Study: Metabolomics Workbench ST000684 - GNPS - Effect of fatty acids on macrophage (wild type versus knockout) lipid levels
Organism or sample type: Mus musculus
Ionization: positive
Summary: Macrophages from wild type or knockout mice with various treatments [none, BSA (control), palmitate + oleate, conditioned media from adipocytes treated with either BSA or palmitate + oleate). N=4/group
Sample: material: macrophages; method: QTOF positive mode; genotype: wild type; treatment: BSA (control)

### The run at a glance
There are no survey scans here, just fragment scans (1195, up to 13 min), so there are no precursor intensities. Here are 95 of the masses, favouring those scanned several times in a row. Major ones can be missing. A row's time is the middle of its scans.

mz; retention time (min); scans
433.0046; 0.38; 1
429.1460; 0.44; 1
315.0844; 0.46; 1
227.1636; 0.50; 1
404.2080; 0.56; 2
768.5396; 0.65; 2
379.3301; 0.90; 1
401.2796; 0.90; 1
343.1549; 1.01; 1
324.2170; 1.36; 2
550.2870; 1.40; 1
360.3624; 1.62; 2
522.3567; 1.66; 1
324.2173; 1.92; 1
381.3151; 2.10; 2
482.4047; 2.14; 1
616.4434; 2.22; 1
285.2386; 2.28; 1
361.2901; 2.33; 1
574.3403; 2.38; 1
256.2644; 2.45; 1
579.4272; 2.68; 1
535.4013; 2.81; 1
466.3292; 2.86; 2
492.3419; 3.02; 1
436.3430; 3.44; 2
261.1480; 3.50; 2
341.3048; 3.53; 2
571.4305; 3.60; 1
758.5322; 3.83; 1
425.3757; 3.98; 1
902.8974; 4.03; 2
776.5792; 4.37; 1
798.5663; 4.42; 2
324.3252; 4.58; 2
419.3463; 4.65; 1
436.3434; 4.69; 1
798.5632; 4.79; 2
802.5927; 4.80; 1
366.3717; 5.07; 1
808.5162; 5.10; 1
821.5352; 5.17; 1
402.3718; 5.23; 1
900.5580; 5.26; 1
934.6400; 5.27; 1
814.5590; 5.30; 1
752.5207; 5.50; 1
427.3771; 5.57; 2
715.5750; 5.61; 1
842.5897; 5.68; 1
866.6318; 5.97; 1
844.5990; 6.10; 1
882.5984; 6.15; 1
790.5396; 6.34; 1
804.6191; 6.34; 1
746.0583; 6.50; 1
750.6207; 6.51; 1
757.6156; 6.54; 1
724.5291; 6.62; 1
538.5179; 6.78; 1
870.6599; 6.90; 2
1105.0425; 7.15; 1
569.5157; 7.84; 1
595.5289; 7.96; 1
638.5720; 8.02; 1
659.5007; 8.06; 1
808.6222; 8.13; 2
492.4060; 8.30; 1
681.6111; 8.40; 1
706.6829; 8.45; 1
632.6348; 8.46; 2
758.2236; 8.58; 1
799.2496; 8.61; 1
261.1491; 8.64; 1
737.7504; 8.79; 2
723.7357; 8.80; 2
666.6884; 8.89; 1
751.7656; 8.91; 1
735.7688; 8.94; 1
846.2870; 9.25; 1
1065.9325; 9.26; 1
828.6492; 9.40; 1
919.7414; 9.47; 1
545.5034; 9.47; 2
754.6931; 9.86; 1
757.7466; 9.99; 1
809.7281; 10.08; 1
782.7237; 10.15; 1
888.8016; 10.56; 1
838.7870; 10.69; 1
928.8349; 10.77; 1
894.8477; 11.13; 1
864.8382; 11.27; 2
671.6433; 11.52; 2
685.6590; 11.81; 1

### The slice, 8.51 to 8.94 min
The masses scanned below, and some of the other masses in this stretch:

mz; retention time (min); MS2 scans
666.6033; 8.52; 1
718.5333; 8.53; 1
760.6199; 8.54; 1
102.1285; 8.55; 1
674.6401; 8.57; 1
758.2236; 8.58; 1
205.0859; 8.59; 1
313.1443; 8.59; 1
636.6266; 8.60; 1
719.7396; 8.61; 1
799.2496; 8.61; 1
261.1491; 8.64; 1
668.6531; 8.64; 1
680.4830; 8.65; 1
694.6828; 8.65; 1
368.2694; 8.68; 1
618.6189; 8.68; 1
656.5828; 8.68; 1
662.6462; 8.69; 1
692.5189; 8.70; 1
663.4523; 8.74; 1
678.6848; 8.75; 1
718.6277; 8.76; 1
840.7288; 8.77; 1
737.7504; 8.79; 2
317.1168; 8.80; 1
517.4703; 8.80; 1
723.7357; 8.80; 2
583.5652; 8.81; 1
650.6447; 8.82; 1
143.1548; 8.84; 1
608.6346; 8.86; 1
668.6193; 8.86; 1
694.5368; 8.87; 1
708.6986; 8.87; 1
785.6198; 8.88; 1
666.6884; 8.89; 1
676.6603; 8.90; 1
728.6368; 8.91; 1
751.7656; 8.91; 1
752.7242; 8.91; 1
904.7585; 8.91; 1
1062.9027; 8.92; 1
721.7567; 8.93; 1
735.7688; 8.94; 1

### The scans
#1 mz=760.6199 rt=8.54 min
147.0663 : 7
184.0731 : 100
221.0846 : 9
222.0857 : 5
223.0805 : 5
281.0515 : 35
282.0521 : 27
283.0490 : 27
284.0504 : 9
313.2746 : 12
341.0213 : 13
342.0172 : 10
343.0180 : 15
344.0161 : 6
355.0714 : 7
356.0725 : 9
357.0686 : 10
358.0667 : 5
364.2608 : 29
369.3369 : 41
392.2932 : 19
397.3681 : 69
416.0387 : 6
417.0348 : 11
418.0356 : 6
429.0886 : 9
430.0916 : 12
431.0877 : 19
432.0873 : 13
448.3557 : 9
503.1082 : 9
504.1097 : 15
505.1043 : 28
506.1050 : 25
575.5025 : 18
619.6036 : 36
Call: Peaks explained: 397.3681 C25H49O3+, 184.0731 C5H15NO4P+. Ion formula C43H87NO7P+; adduct and structure open. Class: Glycerophospholipids.

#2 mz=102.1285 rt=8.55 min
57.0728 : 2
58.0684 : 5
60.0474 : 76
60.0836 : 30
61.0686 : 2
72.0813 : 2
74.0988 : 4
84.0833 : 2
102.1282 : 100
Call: Best ion formula, uncertain: C6H16N+.

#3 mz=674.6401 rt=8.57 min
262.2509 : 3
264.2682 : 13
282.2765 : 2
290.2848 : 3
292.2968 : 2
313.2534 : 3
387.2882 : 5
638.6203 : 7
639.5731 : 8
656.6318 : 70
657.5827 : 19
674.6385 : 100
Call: Candidate ion formulas, none certain: C44H84NO3+, score 0.78. The first would be C44H83NO3 as [M+H]+. Assuming C44H84NO3+: fragments: 656.6318 C44H82NO2+, 638.6203 C44H80NO+, 290.2848 C20H36N+, 264.2682 C18H34N+. Neutral losses: H2O to 656.6318, 2 H2O to 638.6203.

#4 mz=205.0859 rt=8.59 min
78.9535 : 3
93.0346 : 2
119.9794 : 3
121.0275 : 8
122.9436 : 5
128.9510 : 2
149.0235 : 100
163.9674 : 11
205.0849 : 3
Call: [M+H-H2O]+ of C12H14O4; probably Monobutyl phthalate, CCCCOC(=O)c1ccccc1C(=O)O or a near isomer. Class: Benzene and substituted derivatives.
Structure candidates for C12H14O4 [M+H-H2O]+, most likely first:
Monobutyl phthalate, CCCCOC(=O)c1ccccc1C(=O)O (0.40)
other (0.60)

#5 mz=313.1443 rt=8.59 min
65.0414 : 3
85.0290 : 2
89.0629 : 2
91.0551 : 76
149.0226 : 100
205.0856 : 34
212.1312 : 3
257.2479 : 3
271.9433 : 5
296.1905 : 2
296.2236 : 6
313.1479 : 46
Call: Fragments: 205.0856 C12H13O3+, 149.0226 C8H5O3+, 91.0551 C7H7+. [M+H]+ of C19H20O4; probably Benzyl butyl phthalate, CCCCOC(=O)c1ccccc1C(=O)OCc1ccccc1 or a near isomer. Class: Benzene and substituted derivatives.
Structure candidates for C19H20O4 [M+H]+, most likely first:
Benzyl butyl phthalate, CCCCOC(=O)c1ccccc1C(=O)OCc1ccccc1 (0.45)
other (0.55)

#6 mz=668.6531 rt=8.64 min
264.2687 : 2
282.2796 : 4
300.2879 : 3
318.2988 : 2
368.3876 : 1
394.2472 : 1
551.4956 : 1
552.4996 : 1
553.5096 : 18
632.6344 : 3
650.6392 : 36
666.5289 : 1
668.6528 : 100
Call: Ion formula C42H86NO4+; adduct and structure open.

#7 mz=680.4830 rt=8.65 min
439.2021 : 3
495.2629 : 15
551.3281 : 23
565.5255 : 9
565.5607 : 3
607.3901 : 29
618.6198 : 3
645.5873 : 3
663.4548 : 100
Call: Fragment formulas: 663.4548 C42H64O4P+, 607.3901 C38H56O4P+, 551.3281 C34H48O4P+, 495.2629 C30H40O4P+. [M+NH4]+ of C42H63O4P; probably Tris(2,4-di-tert-butylphenyl)phosphate, CC(C)(C)c1ccc(OP(=O)(Oc2ccc(C(C)(C)C)cc2C(C)(C)C)Oc2ccc(C(C)(C)C)cc2C(C)(C)C)c(C(C)(C)C)c1 or a near isomer.
Structure candidates for C42H63O4P [M+NH4]+, most likely first:
Tris(2,4-di-tert-butylphenyl)phosphate, CC(C)(C)c1ccc(OP(=O)(Oc2ccc(C(C)(C)C)cc2C(C)(C)C)Oc2ccc(C(C)(C)C)cc2C(C)(C)C)c(C(C)(C)C)c1 (0.50)
tris(3,5-ditert-butylphenyl) phosphate, CC(C)(C)c1cc(OP(=O)(Oc2cc(C(C)(C)C)cc(C(C)(C)C)c2)Oc2cc(C(C)(C)C)cc(C(C)(C)C)c2)cc(C(C)(C)C)c1 (0.04)
other (0.46)

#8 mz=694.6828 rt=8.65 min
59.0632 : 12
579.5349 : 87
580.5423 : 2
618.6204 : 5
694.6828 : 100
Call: Likely inorganic or metal-containing ion.

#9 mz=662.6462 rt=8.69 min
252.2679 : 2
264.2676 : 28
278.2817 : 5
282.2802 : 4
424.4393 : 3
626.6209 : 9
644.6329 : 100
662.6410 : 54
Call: Fragments: 644.6329 C43H82NO2+, 626.6209 C43H80NO+, 282.2802 C18H36NO+, 264.2676 C18H34N+. Tentatively the lipid Cer 43:2;O2 (C43H83NO3, [M+H]+).

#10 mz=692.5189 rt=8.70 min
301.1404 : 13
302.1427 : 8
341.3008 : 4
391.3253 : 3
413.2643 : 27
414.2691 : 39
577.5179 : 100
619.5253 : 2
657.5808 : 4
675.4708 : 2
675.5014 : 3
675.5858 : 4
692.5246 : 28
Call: Best ion formula, uncertain: C37H75NO8P+.

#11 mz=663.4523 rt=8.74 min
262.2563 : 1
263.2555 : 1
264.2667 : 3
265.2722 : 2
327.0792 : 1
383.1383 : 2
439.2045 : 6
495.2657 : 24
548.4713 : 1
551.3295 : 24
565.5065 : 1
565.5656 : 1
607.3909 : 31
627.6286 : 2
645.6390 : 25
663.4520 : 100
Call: [M+H]+ of C42H63O4P; probably Tris(2,4-di-tert-butylphenyl)phosphate, CC(C)(C)c1ccc(OP(=O)(Oc2ccc(C(C)(C)C)cc2C(C)(C)C)Oc2ccc(C(C)(C)C)cc2C(C)(C)C)c(C(C)(C)C)c1 or a near isomer.
Structure candidates for C42H63O4P [M+H]+, most likely first:
Tris(2,4-di-tert-butylphenyl)phosphate, CC(C)(C)c1ccc(OP(=O)(Oc2ccc(C(C)(C)C)cc2C(C)(C)C)Oc2ccc(C(C)(C)C)cc2C(C)(C)C)c(C(C)(C)C)c1 (0.42)
tris(3,5-ditert-butylphenyl) phosphate, CC(C)(C)c1cc(OP(=O)(Oc2cc(C(C)(C)C)cc(C(C)(C)C)c2)Oc2cc(C(C)(C)C)cc(C(C)(C)C)c2)cc(C(C)(C)C)c1 (0.06)
tris(2,5-ditert-butylphenyl) phosphate, CC(C)(C)c1ccc(C(C)(C)C)c(OP(=O)(Oc2cc(C(C)(C)C)ccc2C(C)(C)C)Oc2cc(C(C)(C)C)ccc2C(C)(C)C)c1 (0.04)
tris(3,4-ditert-butylphenyl) phosphate, CC(C)(C)c1ccc(OP(=O)(Oc2ccc(C(C)(C)C)c(C(C)(C)C)c2)Oc2ccc(C(C)(C)C)c(C(C)(C)C)c2)cc1C(C)(C)C (0.04)
other (0.44)

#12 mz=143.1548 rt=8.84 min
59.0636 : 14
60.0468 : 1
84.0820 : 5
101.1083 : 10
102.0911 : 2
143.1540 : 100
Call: Ion C8H19N2+, likely [M+H]+ of C8H18N2; structure open.

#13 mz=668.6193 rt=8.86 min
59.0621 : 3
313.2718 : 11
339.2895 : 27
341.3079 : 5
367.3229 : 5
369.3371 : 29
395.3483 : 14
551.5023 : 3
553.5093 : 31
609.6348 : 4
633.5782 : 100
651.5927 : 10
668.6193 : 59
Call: Peaks explained: 651.5927 C41H79O5+, 633.5782 C41H77O4+, 369.3371 C23H45O3+, 339.2895 C21H39O3+, 313.2718 C19H37O3+. Ion formula C41H82NO5+; adduct and structure open.

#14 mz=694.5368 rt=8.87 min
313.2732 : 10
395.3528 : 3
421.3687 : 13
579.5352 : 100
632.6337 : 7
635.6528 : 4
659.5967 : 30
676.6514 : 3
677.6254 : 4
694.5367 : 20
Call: Best ion formula, uncertain: C37H77NO8P+.

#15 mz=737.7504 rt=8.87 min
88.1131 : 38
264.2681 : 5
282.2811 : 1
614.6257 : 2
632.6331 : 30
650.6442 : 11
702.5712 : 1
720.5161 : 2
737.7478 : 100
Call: Candidate ion formulas, none certain: C47H97N2O3+, score 0.43. Small ions: 88.1131 C5H14N+.

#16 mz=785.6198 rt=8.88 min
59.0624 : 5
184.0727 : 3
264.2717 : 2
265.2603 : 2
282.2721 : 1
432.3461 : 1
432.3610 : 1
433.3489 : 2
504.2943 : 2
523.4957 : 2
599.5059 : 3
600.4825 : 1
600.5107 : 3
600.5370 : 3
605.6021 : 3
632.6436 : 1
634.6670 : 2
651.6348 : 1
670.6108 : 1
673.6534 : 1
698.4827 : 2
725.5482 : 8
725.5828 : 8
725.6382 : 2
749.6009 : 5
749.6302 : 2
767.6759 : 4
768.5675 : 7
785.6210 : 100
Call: Tentatively the lipid PC O-36:4 (C44H82NO7P, [M+NH4]+). This scan alone may not settle the call.

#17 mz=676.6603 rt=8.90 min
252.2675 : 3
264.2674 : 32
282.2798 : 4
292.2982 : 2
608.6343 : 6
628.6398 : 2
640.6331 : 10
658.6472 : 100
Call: Assigned ions: 658.6472 C44H84NO2+, 608.6343 C40H82NO2+, 282.2798 C18H36NO+, 264.2674 C18H34N+. Lipid: Cer 18:1;O2/26:1 (C44H85NO3, [M+H]+). Double-bond positions are not determined.

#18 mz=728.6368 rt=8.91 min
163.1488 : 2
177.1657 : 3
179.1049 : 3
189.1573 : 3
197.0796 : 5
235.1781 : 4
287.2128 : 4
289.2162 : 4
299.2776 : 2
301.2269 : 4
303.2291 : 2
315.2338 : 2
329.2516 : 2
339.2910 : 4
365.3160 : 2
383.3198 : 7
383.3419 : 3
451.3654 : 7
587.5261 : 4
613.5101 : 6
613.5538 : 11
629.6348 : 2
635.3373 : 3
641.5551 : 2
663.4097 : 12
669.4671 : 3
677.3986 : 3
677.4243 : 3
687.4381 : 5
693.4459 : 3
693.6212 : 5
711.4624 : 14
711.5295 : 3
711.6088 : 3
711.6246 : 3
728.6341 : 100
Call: Neutral losses: NH3 to 711.6088. Small ions: 163.1488 C12H19+.

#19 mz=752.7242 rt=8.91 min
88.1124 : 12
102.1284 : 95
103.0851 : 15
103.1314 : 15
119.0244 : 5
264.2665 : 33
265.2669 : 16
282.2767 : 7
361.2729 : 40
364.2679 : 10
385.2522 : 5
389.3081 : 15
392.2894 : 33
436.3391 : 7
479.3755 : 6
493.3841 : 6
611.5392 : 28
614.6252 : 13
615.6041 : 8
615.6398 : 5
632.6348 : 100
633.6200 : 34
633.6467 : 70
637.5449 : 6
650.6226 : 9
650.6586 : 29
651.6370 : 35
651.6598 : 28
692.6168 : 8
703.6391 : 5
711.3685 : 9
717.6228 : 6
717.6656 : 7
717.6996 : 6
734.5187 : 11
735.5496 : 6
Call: Small ions: 102.1284 C6H16N+, 88.1124 C5H14N+.

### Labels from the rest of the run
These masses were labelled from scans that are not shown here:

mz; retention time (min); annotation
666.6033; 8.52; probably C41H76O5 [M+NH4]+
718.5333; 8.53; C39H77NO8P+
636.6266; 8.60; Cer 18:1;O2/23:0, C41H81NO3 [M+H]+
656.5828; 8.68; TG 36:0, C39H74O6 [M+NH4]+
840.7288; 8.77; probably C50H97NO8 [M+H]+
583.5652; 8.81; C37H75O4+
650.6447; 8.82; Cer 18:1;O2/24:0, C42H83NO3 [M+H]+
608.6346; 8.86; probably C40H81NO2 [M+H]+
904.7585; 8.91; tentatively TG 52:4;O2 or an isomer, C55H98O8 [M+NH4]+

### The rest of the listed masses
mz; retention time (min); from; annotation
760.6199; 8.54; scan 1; C43H87NO7P+
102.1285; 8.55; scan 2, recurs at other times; tentatively C6H16N+ (perhaps background, or a peak's tail)
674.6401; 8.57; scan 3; unknown
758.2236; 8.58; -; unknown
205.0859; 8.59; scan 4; likely Monobutyl phthalate or an isomer, C12H14O4 [M+H-H2O]+, usually a lab contaminant
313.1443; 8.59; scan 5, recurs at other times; likely Benzyl butyl phthalate or an isomer, C19H20O4 [M+H]+, usually a lab contaminant (perhaps background, or a peak's tail)
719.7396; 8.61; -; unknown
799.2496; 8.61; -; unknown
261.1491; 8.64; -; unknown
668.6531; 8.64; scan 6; probably C42H86NO4+
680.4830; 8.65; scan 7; likely Tris(2,4-di-tert-butylphenyl)phosphate or an isomer, C42H63O4P [M+NH4]+, usually a lab contaminant
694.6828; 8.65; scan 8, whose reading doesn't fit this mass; unknown
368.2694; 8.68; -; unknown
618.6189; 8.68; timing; probably [M+H-H2O]+ of the molecule that gives 636.6266 (Cer 18:1;O2/23:0)
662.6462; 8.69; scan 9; tentatively Cer 43:2;O2, C43H83NO3 [M+H]+
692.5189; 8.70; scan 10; tentatively C37H75NO8P+
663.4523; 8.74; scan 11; likely Tris(2,4-di-tert-butylphenyl)phosphate or an isomer, C42H63O4P [M+H]+, usually a lab contaminant
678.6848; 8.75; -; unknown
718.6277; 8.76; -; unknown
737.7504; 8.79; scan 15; unknown
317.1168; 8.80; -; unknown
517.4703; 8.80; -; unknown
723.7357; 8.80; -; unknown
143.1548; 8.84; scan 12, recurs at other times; probably C8H18N2 [M+H]+ (perhaps background, or a peak's tail)
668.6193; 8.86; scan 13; C41H82NO5+
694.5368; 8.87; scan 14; tentatively C37H77NO8P+
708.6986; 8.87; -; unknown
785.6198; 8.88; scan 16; tentatively PC O-36:4, C44H82NO7P [M+NH4]+
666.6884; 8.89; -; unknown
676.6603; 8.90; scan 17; Cer 18:1;O2/26:1, C44H85NO3 [M+H]+
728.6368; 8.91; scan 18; unknown
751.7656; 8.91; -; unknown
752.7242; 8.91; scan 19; unknown
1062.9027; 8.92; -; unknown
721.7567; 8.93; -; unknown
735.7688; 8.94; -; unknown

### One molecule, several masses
- At 8.60 min, 2 masses probably come from one molecule, Cer 18:1;O2/23:0 (C41H81NO3): 636.6266 [M+H]+ and 618.6189 [M+H-H2O]+.